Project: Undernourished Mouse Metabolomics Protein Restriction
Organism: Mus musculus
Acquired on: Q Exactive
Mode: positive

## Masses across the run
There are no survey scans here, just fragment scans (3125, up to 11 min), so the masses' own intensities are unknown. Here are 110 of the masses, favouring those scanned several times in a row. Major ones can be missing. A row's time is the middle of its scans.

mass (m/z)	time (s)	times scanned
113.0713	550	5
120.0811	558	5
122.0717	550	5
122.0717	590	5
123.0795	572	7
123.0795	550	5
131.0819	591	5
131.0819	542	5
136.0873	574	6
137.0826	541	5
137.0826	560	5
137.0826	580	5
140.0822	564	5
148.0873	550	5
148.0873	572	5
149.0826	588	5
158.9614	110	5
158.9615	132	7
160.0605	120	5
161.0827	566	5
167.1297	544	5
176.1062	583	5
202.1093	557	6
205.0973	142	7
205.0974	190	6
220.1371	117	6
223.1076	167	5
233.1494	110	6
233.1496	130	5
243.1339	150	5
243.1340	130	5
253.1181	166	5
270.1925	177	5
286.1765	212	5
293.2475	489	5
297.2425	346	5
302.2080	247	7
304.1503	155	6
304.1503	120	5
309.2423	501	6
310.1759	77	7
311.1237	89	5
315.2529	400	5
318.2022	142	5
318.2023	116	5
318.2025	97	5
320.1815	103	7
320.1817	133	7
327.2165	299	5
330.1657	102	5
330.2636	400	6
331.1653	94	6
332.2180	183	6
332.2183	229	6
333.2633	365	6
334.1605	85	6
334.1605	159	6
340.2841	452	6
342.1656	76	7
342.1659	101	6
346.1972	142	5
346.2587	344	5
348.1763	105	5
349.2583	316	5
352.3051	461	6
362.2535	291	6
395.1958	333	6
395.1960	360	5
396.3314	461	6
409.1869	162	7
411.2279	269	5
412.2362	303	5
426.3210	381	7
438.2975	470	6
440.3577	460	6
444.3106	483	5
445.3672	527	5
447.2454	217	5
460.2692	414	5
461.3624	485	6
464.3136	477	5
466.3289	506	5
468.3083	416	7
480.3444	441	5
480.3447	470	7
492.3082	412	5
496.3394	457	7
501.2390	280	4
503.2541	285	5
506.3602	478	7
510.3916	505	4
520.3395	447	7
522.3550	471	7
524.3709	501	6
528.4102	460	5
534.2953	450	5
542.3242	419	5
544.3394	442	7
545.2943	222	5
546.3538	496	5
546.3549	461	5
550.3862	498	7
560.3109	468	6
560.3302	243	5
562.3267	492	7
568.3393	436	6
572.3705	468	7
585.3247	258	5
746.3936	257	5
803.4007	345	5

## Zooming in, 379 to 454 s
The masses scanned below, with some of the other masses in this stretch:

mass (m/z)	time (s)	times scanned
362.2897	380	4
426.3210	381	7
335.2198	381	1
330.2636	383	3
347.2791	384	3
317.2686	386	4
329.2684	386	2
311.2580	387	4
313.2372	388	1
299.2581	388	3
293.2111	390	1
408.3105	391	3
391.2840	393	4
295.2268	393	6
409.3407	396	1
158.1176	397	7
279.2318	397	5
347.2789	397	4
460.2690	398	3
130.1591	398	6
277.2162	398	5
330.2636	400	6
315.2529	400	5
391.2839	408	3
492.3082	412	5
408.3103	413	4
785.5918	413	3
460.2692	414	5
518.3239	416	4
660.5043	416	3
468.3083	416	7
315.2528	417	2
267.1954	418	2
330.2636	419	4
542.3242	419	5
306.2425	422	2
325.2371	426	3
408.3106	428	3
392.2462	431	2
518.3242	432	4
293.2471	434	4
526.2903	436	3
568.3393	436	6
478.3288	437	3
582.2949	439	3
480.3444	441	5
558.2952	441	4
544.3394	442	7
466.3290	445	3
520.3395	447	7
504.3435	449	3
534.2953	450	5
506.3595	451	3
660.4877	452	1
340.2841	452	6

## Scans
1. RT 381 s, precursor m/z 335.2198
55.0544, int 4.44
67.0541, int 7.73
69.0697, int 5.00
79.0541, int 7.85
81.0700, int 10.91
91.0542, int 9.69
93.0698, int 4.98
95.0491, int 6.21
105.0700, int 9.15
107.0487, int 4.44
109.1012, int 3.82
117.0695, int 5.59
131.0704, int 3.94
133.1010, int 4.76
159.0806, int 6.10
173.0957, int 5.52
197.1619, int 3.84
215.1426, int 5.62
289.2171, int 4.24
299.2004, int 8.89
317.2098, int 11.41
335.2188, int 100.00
Ion formula probably C18H32NaO4+. This ion alone may not settle the call.
Assigned peaks:
- 55.0544 C4H7+
- 67.0541 C5H7+
- 69.0697 C5H9+
- 79.0541 C6H7+
- 81.0700 C6H9+
- 91.0542 C7H7+
- 93.0698 C7H9+
- 95.0491 C6H7O+
- 105.0700 C8H9+
- 107.0487 C7H7O+
- 109.1012 C8H13+
- 117.0695 C9H9+
- 131.0704 C6H11O3+
- 133.1010 C10H13+
- 159.0806 C11H11O+
- 173.0957 C12H13O+
- 215.1426 C15H19O+
- 335.2188 C18H32NaO4+ (precursor)

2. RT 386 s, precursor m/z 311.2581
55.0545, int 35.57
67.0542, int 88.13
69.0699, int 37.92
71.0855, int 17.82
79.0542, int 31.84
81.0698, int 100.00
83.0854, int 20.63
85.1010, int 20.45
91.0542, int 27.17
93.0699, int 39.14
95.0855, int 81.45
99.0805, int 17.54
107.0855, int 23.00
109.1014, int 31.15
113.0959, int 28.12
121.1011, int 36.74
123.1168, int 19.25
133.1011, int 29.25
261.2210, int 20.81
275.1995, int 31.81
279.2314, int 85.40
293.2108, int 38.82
Composition C19H35O3+; not identified further.
Assigned peaks:
- 55.0545 C4H7+
- 67.0542 C5H7+
- 69.0699 C5H9+
- 71.0855 C5H11+
- 79.0542 C6H7+
- 81.0698 C6H9+
- 83.0854 C6H11+
- 85.1010 C6H13+
- 91.0542 C7H7+
- 93.0699 C7H9+
- 95.0855 C7H11+
- 99.0805 C6H11O+
- 107.0855 C8H11+
- 109.1014 C8H13+
- 113.0959 C7H13O+ loss of C12H22O2
- 121.1011 C9H13+ loss of C10H22O3
- 123.1168 C9H15+ loss of C10H20O3
- 133.1011 C10H13+
- 261.2210 C18H29O+
- 279.2314 C18H31O2+ loss of CH4O

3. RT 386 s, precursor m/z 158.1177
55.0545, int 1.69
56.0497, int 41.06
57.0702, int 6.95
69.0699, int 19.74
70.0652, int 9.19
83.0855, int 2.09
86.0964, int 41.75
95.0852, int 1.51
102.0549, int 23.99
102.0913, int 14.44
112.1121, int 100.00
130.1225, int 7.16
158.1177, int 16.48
Likely formula C8H15NO2 ([M+H]+, ion C8H16NO2+).
Assigned peaks:
- 56.0497 C3H6N+ loss of C5H10O2
- 57.0702 C4H9+ loss of C4H7NO2
- 69.0699 C5H9+ loss of C3H7NO2
- 70.0652 C4H8N+ loss of C4H8O2
- 86.0964 C5H12N+ loss of C3H4O2
- 102.0549 C4H8NO2+ loss of C4H8
- 102.0913 C5H12NO+ loss of C3H4O
- 112.1121 C7H14N+ loss of CH2O2
- 130.1225 C7H16NO+ loss of CO
- 158.1177 C8H16NO2+ (precursor)
Candidates for C8H15NO2 [M+H]+, with the chance of each:
- 2-(ethenylamino)-4-methylpentanoic acid, C=CNC(CC(C)C)C(=O)O 13%
- 2-methyl-4-(2-methylpropyl)-1,3-oxazolidin-5-one, CC(C)CC1NC(C)OC1=O 4%
- not listed 83%

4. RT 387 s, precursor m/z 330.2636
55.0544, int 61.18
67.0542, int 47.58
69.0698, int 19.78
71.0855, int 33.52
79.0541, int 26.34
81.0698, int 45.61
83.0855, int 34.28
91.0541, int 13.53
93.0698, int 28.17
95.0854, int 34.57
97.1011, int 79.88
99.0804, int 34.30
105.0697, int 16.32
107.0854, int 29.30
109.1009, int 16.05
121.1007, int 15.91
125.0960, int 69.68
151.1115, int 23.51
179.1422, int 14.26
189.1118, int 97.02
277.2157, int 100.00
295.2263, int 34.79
Composition C18H36NO4+; not identified further. Class: Fatty Acyls.
Assigned peaks:
- 55.0544 C4H7+
- 67.0542 C5H7+
- 69.0698 C5H9+
- 71.0855 C5H11+
- 79.0541 C6H7+
- 81.0698 C6H9+
- 83.0855 C6H11+
- 91.0541 C7H7+
- 93.0698 C7H9+
- 95.0854 C7H11+
- 97.1011 C7H13+
- 99.0804 C6H11O+
- 105.0697 C8H9+
- 107.0854 C8H11+
- 109.1009 C8H13+
- 121.1007 C9H13+
- 125.0960 C8H13O+
- 151.1115 C10H15O+
- 179.1422 C12H19O+
- 189.1118 C9H17O4+ loss of C9H19N
- 277.2157 C18H29O2+ loss of 2 H2O + NH3
- 295.2263 C18H31O3+ loss of H2O + NH3

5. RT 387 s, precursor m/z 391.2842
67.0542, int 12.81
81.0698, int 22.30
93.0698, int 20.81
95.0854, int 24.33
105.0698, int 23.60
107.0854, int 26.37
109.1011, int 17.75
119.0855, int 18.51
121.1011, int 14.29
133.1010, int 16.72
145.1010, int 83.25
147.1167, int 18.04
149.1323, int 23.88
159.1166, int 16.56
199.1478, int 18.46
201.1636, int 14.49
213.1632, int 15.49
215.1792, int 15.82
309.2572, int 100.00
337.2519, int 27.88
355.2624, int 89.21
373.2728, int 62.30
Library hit: 12-Ketolithocholic acid; C24H38O4; [M+H]+; CC(CCC(=O)O)C1CCC2C3CCC4CC(O)CCC4(C)C3CC(=O)C12C.
Assigned peaks:
- 81.0698 C6H9+
- 93.0698 C7H9+
- 95.0854 C7H11+
- 105.0698 C8H9+
- 107.0854 C8H11+
- 109.1011 C8H13+
- 119.0855 C9H11+
- 121.1011 C9H13+
- 133.1010 C10H13+
- 145.1010 C11H13+
- 147.1167 C11H15+
- 149.1323 C11H17+
- 159.1166 C12H15+
- 199.1478 C15H19+ loss of C9H20O4
- 201.1636 C15H21+ loss of C9H18O4
- 213.1632 C16H21+ loss of C8H18O4
- 215.1792 C16H23+ loss of C8H16O4
- 309.2572 C23H33+
- 337.2519 C24H33O+ loss of 3 H2O
- 355.2624 C24H35O2+ loss of 2 H2O
- 373.2728 C24H37O3+ loss of H2O

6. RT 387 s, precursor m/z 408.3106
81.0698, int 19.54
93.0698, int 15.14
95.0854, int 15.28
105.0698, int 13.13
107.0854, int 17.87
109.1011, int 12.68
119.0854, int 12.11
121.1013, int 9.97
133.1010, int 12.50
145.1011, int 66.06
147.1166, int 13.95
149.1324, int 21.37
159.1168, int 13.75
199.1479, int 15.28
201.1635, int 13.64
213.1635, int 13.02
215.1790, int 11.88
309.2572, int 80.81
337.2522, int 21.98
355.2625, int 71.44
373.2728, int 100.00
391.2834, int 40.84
Elutes with scan 5, and together they fit one molecule, C24H38O4, as [M+H]+ there and [M+NH4]+ here. C24H38O4, seen as [M+NH4]+. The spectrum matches 12-Ketolithocholic acid, CC(CCC(=O)O)C1CCC2C3CCC4CC(O)CCC4(C)C3CC(=O)C12C (MSI level 2). (Lipids and lipid-like molecules / Steroids and steroid derivatives).
Assigned peaks:
- 81.0698 C6H9+
- 93.0698 C7H9+
- 95.0854 C7H11+
- 105.0698 C8H9+
- 107.0854 C8H11+
- 109.1011 C8H13+
- 119.0854 C9H11+
- 121.1013 C9H13+
- 133.1010 C10H13+
- 145.1011 C11H13+
- 147.1166 C11H15+
- 149.1324 C11H17+
- 159.1168 C12H15+
- 199.1479 C15H19+
- 201.1635 C15H21+
- 213.1635 C16H21+
- 215.1790 C16H23+ loss of C8H19NO4
- 309.2572 C23H33+
- 337.2522 C24H33O+
- 355.2625 C24H35O2+ loss of 2 H2O + NH3
- 373.2728 C24H37O3+ loss of H2O + NH3
- 391.2834 C24H39O4+ loss of NH3

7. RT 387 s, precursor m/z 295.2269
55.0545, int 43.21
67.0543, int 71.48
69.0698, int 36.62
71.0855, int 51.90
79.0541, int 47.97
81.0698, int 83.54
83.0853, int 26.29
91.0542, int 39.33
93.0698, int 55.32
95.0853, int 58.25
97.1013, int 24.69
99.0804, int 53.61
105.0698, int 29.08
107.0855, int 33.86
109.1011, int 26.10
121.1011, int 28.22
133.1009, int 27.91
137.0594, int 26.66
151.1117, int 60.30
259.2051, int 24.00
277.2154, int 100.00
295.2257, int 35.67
Composition C18H31O3+; not identified further.
Assigned peaks:
- 55.0545 C4H7+
- 67.0543 C5H7+
- 69.0698 C5H9+
- 71.0855 C5H11+
- 79.0541 C6H7+
- 81.0698 C6H9+
- 83.0853 C6H11+
- 91.0542 C7H7+
- 93.0698 C7H9+
- 95.0853 C7H11+
- 97.1013 C7H13+ loss of C11H18O3
- 99.0804 C6H11O+ loss of C12H20O2
- 105.0698 C8H9+ loss of C10H22O3
- 107.0855 C8H11+ loss of C10H20O3
- 109.1011 C8H13+ loss of C10H18O3
- 121.1011 C9H13+ loss of C9H18O3
- 133.1009 C10H13+ loss of C8H18O3
- 137.0594 C8H9O2+ loss of C10H22O
- 151.1117 C10H15O+ loss of C8H16O2
- 259.2051 C18H27O+ loss of 2 H2O
- 277.2154 C18H29O2+ loss of H2O
- 295.2257 C18H31O3+ (precursor)

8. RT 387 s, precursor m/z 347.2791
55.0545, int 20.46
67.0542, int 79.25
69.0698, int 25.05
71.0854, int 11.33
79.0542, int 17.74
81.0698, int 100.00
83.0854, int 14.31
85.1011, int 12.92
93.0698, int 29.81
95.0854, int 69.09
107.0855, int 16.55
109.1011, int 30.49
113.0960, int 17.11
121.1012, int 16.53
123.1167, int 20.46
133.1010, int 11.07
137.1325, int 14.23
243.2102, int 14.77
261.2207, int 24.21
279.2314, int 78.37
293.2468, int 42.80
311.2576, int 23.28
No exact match. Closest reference: 13,14-dihydro Prostaglandin F1-alpha, CCCCCC(O)CCC1C(O)CC(O)C1CCCCCCC(=O)O ([M+H]+ 359.2792), shifted by -12.0000 (-C). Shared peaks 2, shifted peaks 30. Formula C19H38O5, [M+H]+. The link is tentative.
Assigned peaks:
- 55.0545 C4H7+
- 67.0542 C5H7+
- 69.0698 C5H9+
- 71.0854 C5H11+
- 79.0542 C6H7+
- 81.0698 C6H9+
- 83.0854 C6H11+
- 85.1011 C6H13+
- 93.0698 C7H9+
- 95.0854 C7H11+
- 107.0855 C8H11+
- 109.1011 C8H13+
- 121.1012 C9H13+
- 123.1167 C9H15+
- 133.1010 C10H13+
- 137.1325 C10H17+
- 293.2468 C19H33O2+ loss of 3 H2O
- 311.2576 C19H35O3+ loss of 2 H2O

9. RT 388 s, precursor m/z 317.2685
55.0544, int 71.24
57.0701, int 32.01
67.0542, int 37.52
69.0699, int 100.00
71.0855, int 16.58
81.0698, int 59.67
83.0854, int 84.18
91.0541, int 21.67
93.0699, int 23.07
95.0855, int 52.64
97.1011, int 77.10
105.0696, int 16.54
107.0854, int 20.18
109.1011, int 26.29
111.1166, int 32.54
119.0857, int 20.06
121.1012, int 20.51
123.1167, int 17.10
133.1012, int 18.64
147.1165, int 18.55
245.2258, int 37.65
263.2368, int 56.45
C18H36O4, [M+H]+: 9,10-Dihydroxystearic acid or an isomer (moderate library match). CCCCCCCCC(O)C(O)CCCCCCCC(=O)O In shorthand, FA 18:0;O2. Chain isomers are possible. Compound class: Lipids and lipid-like molecules / Fatty Acyls.
Assigned peaks:
- 55.0544 C4H7+
- 57.0701 C4H9+
- 67.0542 C5H7+
- 69.0699 C5H9+
- 71.0855 C5H11+
- 81.0698 C6H9+
- 83.0854 C6H11+
- 95.0855 C7H11+
- 97.1011 C7H13+
- 109.1011 C8H13+
- 263.2368 C18H31O+ loss of 3 H2O

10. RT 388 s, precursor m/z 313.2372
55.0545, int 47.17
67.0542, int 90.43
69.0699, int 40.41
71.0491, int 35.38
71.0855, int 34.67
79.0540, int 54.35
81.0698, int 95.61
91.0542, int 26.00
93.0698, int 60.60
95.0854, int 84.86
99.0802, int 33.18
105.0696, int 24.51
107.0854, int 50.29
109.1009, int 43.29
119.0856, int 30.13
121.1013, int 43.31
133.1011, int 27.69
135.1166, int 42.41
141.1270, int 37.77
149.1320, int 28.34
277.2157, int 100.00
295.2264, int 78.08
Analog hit: FA 18:2;O | [M+H]+ | delta +15.9949 | +O. 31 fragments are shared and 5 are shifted. Likely C18H32O4, observed as [M+H]+. Reads as an extra oxygen (hydroxylated or oxidized form). The link is tentative.
Assigned peaks:
- 55.0545 C4H7+
- 67.0542 C5H7+
- 69.0699 C5H9+
- 71.0491 C4H7O+
- 71.0855 C5H11+
- 79.0540 C6H7+
- 81.0698 C6H9+
- 91.0542 C7H7+
- 93.0698 C7H9+
- 95.0854 C7H11+
- 99.0802 C6H11O+
- 105.0696 C8H9+
- 107.0854 C8H11+
- 109.1009 C8H13+
- 119.0856 C9H11+
- 121.1013 C9H13+ loss of C9H20O4
- 133.1011 C10H13+
- 135.1166 C10H15+ loss of C8H18O4
- 149.1320 C11H17+ loss of C7H16O4
- 277.2157 C18H29O2+ loss of 2 H2O
- 295.2264 C18H31O3+ loss of H2O

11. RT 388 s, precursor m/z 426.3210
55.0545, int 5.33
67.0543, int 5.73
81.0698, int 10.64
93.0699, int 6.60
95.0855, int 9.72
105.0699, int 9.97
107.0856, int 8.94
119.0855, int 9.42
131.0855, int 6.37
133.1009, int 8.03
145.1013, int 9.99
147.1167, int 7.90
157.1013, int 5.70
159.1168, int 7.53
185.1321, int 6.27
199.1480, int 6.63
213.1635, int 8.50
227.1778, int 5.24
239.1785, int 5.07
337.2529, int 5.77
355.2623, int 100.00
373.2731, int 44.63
Putatively cholic acid (C24H40O5, [M+NH4]+): CC(CCC(=O)O)C1CCC2C3C(O)CC4CC(O)CCC4(C)C3CC(O)C12C.
Assigned peaks:
- 55.0545 C4H7+
- 67.0543 C5H7+
- 81.0698 C6H9+
- 93.0699 C7H9+
- 95.0855 C7H11+
- 105.0699 C8H9+
- 107.0856 C8H11+
- 119.0855 C9H11+
- 131.0855 C10H11+
- 133.1009 C10H13+
- 145.1013 C11H13+
- 147.1167 C11H15+
- 157.1013 C12H13+
- 159.1168 C12H15+
- 185.1321 C14H17+
- 199.1480 C15H19+
- 213.1635 C16H21+
- 337.2529 C24H33O+
- 355.2623 C24H35O2+
- 373.2731 C24H37O3+ loss of 2 H2O + NH3

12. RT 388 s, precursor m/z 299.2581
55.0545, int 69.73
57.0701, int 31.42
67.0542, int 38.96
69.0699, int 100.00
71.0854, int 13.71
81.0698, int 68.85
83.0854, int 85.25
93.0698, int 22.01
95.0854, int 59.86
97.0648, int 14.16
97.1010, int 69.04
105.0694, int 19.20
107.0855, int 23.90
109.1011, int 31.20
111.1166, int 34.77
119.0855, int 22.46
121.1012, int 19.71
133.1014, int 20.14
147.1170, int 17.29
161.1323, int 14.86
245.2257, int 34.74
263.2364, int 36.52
Elutes with scan 9, and the two masses fit one molecule, C18H36O4, as [M+H]+ there and [M+H-H2O]+ here. The ion is then C18H35O3+.
Assigned peaks:
- 55.0545 C4H7+
- 57.0701 C4H9+
- 67.0542 C5H7+
- 69.0699 C5H9+
- 71.0854 C5H11+
- 81.0698 C6H9+
- 83.0854 C6H11+
- 93.0698 C7H9+
- 95.0854 C7H11+
- 97.0648 C6H9O+
- 97.1010 C7H13+
- 105.0694 C8H9+
- 107.0855 C8H11+
- 109.1011 C8H13+ loss of C10H22O3
- 111.1166 C8H15+ loss of C10H20O3
- 119.0855 C9H11+
- 121.1012 C9H13+
- 133.1014 C10H13+
- 147.1170 C11H15+
- 161.1323 C12H17+
- 245.2257 C18H29+ loss of 3 H2O
- 263.2364 C18H31O+ loss of 2 H2O

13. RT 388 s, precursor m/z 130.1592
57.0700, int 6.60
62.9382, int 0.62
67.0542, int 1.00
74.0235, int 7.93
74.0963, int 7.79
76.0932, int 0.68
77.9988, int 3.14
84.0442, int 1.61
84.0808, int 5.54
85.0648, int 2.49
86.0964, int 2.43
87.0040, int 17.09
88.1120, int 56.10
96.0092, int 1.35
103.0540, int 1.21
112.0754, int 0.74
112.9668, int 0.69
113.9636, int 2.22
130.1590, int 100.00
Composition C8H20N+; not identified further. Class: Organonitrogen compounds.
Assigned peaks:
- 57.0700 C4H9+ loss of C4H11N
- 74.0963 C4H12N+ loss of C4H8
- 86.0964 C5H12N+ loss of C3H8
- 88.1120 C5H14N+ loss of C3H6
- 130.1590 C8H20N+ (precursor)

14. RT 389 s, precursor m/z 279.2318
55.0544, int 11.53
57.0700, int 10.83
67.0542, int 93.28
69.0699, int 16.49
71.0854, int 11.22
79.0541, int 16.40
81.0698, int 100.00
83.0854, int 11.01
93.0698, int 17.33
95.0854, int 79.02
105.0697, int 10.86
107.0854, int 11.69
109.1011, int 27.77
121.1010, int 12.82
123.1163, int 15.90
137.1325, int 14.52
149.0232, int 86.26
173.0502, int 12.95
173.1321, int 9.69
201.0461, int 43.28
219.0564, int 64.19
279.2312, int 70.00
Composition C18H31O2+; not identified further. Class: Fatty Acyls.
Assigned peaks:
- 55.0544 C4H7+
- 57.0700 C4H9+
- 67.0542 C5H7+
- 69.0699 C5H9+
- 71.0854 C5H11+
- 79.0541 C6H7+
- 81.0698 C6H9+ loss of C12H22O2
- 83.0854 C6H11+ loss of C12H20O2
- 93.0698 C7H9+ loss of C11H22O2
- 95.0854 C7H11+ loss of C11H20O2
- 105.0697 C8H9+ loss of C10H22O2
- 107.0854 C8H11+ loss of C10H20O2
- 109.1011 C8H13+ loss of C10H18O2
- 121.1010 C9H13+ loss of C9H18O2
- 123.1163 C9H15+ loss of C9H16O2
- 137.1325 C10H17+ loss of C8H14O2
- 279.2312 C18H31O2+ (precursor)

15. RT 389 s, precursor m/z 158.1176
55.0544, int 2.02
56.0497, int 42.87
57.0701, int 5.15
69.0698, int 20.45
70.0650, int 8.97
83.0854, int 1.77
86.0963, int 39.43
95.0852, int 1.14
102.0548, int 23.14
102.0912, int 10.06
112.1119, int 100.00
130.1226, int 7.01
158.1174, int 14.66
Likely formula C8H15NO2 ([M+H]+, ion C8H16NO2+).
Assigned peaks:
- 56.0497 C3H6N+ loss of C5H10O2
- 57.0701 C4H9+ loss of C4H7NO2
- 69.0698 C5H9+ loss of C3H7NO2
- 70.0650 C4H8N+ loss of C4H8O2
- 86.0963 C5H12N+ loss of C3H4O2
- 102.0548 C4H8NO2+ loss of C4H8
- 102.0912 C5H12NO+ loss of C3H4O
- 112.1119 C7H14N+ loss of CH2O2
- 130.1226 C7H16NO+ loss of CO
- 158.1174 C8H16NO2+ (precursor)
Candidates for C8H15NO2 [M+H]+, with the chance of each:
- 2-(ethenylamino)-4-methylpentanoic acid, C=CNC(CC(C)C)C(=O)O 13%
- 2-methyl-4-(2-methylpropyl)-1,3-oxazolidin-5-one, CC(C)CC1NC(C)OC1=O 4%
- not listed 83%

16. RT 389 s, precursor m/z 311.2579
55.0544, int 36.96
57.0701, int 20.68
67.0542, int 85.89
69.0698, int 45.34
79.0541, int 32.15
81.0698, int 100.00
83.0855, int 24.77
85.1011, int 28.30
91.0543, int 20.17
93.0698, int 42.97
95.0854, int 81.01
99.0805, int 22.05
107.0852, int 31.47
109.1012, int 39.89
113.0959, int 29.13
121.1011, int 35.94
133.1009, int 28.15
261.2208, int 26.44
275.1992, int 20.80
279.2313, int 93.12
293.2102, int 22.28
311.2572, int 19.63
Comes out with scan 8, and together they fit one molecule, C19H38O5, as [M+H]+ there and [M+H-2H2O]+ here. The ion is then C19H35O3+.
Assigned peaks:
- 55.0544 C4H7+
- 57.0701 C4H9+
- 67.0542 C5H7+
- 69.0698 C5H9+
- 79.0541 C6H7+
- 81.0698 C6H9+
- 83.0855 C6H11+
- 85.1011 C6H13+
- 91.0543 C7H7+
- 93.0698 C7H9+
- 95.0854 C7H11+
- 99.0805 C6H11O+
- 107.0852 C8H11+
- 109.1012 C8H13+
- 113.0959 C7H13O+ loss of C12H22O2
- 121.1011 C9H13+ loss of C10H22O3
- 133.1009 C10H13+
- 261.2208 C18H29O+
- 279.2313 C18H31O2+ loss of CH4O
- 311.2572 C19H35O3+ (precursor)

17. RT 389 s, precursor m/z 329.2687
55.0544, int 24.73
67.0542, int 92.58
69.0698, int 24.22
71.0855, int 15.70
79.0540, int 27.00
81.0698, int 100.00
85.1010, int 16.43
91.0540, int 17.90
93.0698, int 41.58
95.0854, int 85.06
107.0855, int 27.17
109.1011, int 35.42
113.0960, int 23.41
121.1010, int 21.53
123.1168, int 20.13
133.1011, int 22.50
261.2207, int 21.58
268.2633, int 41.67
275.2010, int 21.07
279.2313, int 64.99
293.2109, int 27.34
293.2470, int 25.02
Elutes with scan 8, and together they fit one molecule, C19H38O5, as [M+H]+ there and [M+H-H2O]+ here. So this ion is probably C19H37O4+.
Assigned peaks:
- 55.0544 C4H7+
- 67.0542 C5H7+
- 69.0698 C5H9+
- 71.0855 C5H11+
- 79.0540 C6H7+
- 81.0698 C6H9+
- 85.1010 C6H13+
- 91.0540 C7H7+
- 93.0698 C7H9+
- 95.0854 C7H11+
- 107.0855 C8H11+
- 109.1011 C8H13+
- 113.0960 C7H13O+
- 121.1010 C9H13+
- 123.1168 C9H15+
- 133.1011 C10H13+
- 261.2207 C18H29O+
- 279.2313 C18H31O2+
- 293.2470 C19H33O2+ loss of 2 H2O

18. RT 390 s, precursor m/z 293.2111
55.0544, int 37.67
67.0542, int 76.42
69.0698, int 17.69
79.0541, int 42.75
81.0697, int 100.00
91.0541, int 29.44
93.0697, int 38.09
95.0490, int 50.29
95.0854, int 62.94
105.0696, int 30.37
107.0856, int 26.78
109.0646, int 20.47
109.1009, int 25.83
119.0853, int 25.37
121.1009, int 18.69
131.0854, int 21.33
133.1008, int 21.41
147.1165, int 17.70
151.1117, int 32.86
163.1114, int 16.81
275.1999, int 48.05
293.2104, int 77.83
Composition C18H29O3+; not identified further. Class: Fatty Acyls. May be an in-source fragment.
Assigned peaks:
- 55.0544 C4H7+
- 67.0542 C5H7+
- 69.0698 C5H9+
- 79.0541 C6H7+
- 81.0697 C6H9+
- 91.0541 C7H7+
- 93.0697 C7H9+
- 95.0490 C6H7O+ loss of C12H22O2
- 95.0854 C7H11+ loss of C11H18O3
- 105.0696 C8H9+ loss of C10H20O3
- 107.0856 C8H11+ loss of C10H18O3
- 109.0646 C7H9O+ loss of C11H20O2
- 109.1009 C8H13+ loss of C10H16O3
- 119.0853 C9H11+ loss of C9H18O3
- 121.1009 C9H13+ loss of C9H16O3
- 131.0854 C10H11+ loss of C8H18O3
- 133.1008 C10H13+ loss of C8H16O3
- 147.1165 C11H15+ loss of C7H14O3
- 151.1117 C10H15O+ loss of C8H14O2
- 163.1114 C11H15O+ loss of C7H14O2
- 275.1999 C18H27O2+ loss of H2O
- 293.2104 C18H29O3+ (precursor)

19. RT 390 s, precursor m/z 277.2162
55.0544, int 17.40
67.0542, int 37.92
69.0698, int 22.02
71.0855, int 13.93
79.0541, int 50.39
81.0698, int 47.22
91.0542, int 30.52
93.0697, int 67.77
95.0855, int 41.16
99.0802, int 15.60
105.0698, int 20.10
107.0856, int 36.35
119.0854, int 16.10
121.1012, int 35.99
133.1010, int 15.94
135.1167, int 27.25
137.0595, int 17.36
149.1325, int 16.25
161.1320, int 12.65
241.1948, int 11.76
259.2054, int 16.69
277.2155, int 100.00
Composition C18H29O2+; not identified further.
Assigned peaks:
- 55.0544 C4H7+
- 67.0542 C5H7+
- 69.0698 C5H9+
- 71.0855 C5H11+
- 79.0541 C6H7+ loss of C12H22O2
- 81.0698 C6H9+ loss of C12H20O2
- 91.0542 C7H7+ loss of C11H22O2
- 93.0697 C7H9+ loss of C11H20O2
- 95.0855 C7H11+ loss of C11H18O2
- 99.0802 C6H11O+ loss of C12H18O
- 105.0698 C8H9+ loss of C10H20O2
- 107.0856 C8H11+ loss of C10H18O2
- 119.0854 C9H11+ loss of C9H18O2
- 121.1012 C9H13+ loss of C9H16O2
- 133.1010 C10H13+ loss of C8H16O2
- 135.1167 C10H15+ loss of C8H14O2
- 137.0595 C8H9O2+ loss of C10H20
- 149.1325 C11H17+ loss of C7H12O2
- 161.1320 C12H17+ loss of C6H12O2
- 241.1948 C18H25+ loss of 2 H2O
- 259.2054 C18H27O+ loss of H2O
- 277.2155 C18H29O2+ (precursor)

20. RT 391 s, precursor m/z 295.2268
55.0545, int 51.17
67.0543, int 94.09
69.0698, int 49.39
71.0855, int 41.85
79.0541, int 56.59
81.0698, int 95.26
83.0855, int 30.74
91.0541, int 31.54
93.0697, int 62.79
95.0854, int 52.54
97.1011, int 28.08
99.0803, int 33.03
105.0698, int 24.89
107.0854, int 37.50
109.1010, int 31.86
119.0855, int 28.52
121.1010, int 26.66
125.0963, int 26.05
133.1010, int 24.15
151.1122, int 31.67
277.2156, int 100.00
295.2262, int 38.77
Composition C18H31O3+; not identified further.
Assigned peaks:
- 55.0545 C4H7+
- 67.0543 C5H7+
- 69.0698 C5H9+
- 71.0855 C5H11+
- 79.0541 C6H7+
- 81.0698 C6H9+
- 83.0855 C6H11+
- 91.0541 C7H7+
- 93.0697 C7H9+
- 95.0854 C7H11+
- 97.1011 C7H13+ loss of C11H18O3
- 99.0803 C6H11O+ loss of C12H20O2
- 105.0698 C8H9+ loss of C10H22O3
- 107.0854 C8H11+ loss of C10H20O3
- 109.1010 C8H13+ loss of C10H18O3
- 119.0855 C9H11+ loss of C9H20O3
- 121.1010 C9H13+ loss of C9H18O3
- 125.0963 C8H13O+ loss of C10H18O2
- 133.1010 C10H13+ loss of C8H18O3
- 151.1122 C10H15O+ loss of C8H16O2
- 277.2156 C18H29O2+ loss of H2O
- 295.2262 C18H31O3+ (precursor)

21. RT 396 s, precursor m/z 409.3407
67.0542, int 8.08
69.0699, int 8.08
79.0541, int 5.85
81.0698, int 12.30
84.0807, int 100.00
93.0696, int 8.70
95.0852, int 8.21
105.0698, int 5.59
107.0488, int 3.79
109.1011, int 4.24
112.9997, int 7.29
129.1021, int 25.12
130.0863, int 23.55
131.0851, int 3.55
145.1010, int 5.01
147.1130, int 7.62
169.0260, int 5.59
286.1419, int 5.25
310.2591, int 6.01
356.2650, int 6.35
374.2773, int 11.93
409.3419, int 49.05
Likely formula C24H44N2O3 ([M+H]+, ion C24H45N2O3+). Class: Carboxylic acids and derivatives.
Assigned peaks:
- 67.0542 C5H7+
- 69.0699 C5H9+
- 79.0541 C6H7+
- 81.0698 C6H9+
- 84.0807 C5H10N+
- 93.0696 C7H9+
- 95.0852 C7H11+
- 105.0698 C8H9+
- 109.1011 C8H13+
- 129.1021 C6H13N2O+
- 130.0863 C6H12NO2+
- 145.1010 C11H13+
- 147.1130 C6H15N2O2+
- 409.3419 C24H45N2O3+ (precursor)

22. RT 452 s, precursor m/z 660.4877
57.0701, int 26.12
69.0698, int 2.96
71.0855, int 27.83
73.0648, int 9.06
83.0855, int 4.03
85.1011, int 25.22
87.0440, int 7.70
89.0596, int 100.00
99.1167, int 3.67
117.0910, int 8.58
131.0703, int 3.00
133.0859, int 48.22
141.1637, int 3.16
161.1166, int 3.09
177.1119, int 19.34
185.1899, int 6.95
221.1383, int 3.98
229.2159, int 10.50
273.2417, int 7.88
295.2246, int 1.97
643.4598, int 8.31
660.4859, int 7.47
Tentatively CCCCCCCCCCOCCOCCOCCOCCOCCOCCOCCOCCOCCOCCOCCO or a related isomer (C32H66O12, [M+NH4]+). Class: Organooxygen compounds.
Assigned peaks:
- 57.0701 C4H9+
- 71.0855 C5H11+
- 73.0648 C4H9O+
- 83.0855 C6H11+
- 85.1011 C6H13+
- 87.0440 C4H7O2+
- 89.0596 C4H9O2+
- 117.0910 C6H13O2+
- 133.0859 C6H13O3+
- 177.1119 C8H17O4+
- 185.1899 C12H25O+
- 229.2159 C14H29O2+
- 273.2417 C16H33O3+
- 643.4598 C32H67O12+ loss of NH3
- 660.4859 C32H70NO12+ (precursor)

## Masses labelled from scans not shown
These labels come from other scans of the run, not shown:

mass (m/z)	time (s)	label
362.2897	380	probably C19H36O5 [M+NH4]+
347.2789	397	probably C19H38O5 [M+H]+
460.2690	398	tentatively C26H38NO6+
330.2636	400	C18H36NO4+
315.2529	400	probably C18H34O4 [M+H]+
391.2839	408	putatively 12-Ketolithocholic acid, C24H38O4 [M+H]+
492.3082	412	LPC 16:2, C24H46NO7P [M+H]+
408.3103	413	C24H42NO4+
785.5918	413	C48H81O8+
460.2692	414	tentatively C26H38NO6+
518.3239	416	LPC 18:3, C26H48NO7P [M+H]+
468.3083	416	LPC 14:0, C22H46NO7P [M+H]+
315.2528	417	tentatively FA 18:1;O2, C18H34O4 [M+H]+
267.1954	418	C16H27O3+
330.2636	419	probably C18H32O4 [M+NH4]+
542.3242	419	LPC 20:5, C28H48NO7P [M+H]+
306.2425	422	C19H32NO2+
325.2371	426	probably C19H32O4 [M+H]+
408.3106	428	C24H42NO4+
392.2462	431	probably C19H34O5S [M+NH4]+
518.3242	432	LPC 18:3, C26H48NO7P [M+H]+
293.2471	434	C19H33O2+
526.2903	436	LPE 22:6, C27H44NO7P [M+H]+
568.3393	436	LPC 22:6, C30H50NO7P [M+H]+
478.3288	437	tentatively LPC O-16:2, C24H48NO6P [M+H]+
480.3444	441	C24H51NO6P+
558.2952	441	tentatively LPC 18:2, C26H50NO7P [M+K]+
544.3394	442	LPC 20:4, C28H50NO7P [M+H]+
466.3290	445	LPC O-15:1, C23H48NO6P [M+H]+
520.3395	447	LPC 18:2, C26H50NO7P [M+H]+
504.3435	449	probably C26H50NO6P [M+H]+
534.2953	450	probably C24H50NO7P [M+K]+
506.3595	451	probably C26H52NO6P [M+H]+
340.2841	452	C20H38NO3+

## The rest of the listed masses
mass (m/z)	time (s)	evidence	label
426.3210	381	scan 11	putatively cholic acid, C24H40O5 [M+NH4]+
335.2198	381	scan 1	tentatively C18H32NaO4+
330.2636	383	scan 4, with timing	probably [M+NH4]+ of the molecule that gives 313.2372 (C18H32O4)
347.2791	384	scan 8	probably C19H38O5 [M+H]+
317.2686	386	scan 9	tentatively 9,10-Dihydroxystearic acid or an isomer, C18H36O4 [M+H]+
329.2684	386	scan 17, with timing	probably [M+H-H2O]+ of the molecule that gives 347.2791 (C19H38O5)
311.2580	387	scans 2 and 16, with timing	probably [M+H-2H2O]+ of the molecule that gives 347.2791 (C19H38O5)
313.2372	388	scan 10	probably C18H32O4 [M+H]+
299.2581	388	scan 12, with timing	probably [M+H-H2O]+ of the molecule that gives 317.2686 (tentatively 9,10-Dihydroxystearic acid or an isomer)
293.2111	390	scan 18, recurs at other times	C18H29O3+ (perhaps background, or a peak's tail)
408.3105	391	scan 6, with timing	probably [M+NH4]+ of the molecule that gives 391.2840 (putatively 12-Ketolithocholic acid)
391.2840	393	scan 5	putatively 12-Ketolithocholic acid, C24H38O4 [M+H]+
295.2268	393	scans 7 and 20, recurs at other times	C18H31O3+ (perhaps background, or a peak's tail)
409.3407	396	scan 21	probably C24H44N2O3 [M+H]+
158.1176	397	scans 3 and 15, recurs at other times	probably C8H15NO2 [M+H]+ (perhaps background, or a peak's tail)
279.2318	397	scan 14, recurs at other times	C18H31O2+ (perhaps background, or a peak's tail)
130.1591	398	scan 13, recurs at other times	C8H20N+ (perhaps background, or a peak's tail)
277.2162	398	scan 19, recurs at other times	C18H29O2+ (perhaps background, or a peak's tail)
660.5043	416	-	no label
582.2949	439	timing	probably [M+K]+ of the molecule that gives 544.3394 (LPC 20:4)
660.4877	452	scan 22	tentatively CCCCCCCCCCOCCOCCOCCOCCOCCOCCOCCOCCOCCOCCOCCO or an isomer, C32H66O12 [M+NH4]+, usually a lab contaminant

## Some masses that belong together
- At 384 s, 3 masses probably come from one molecule, C19H38O5: 347.2791 [M+H]+, 329.2684 [M+H-H2O]+ and 311.2580 [M+H-2H2O]+.
- At 386 s, 2 masses probably come from one molecule, tentatively 9,10-Dihydroxystearic acid or an isomer (C18H36O4): 317.2686 [M+H]+ and 299.2581 [M+H-H2O]+.
- At 388 s, 2 masses probably come from one molecule, C18H32O4: 313.2372 [M+H]+ and 330.2636 [M+NH4]+.
- At 393 s, 2 masses probably come from one molecule, putatively 12-Ketolithocholic acid (C24H38O4): 391.2840 [M+H]+ and 408.3105 [M+NH4]+.
- At 442 s, 2 masses probably come from one molecule, LPC 20:4 (C28H50NO7P): 544.3394 [M+H]+ and 582.2949 [M+K]+.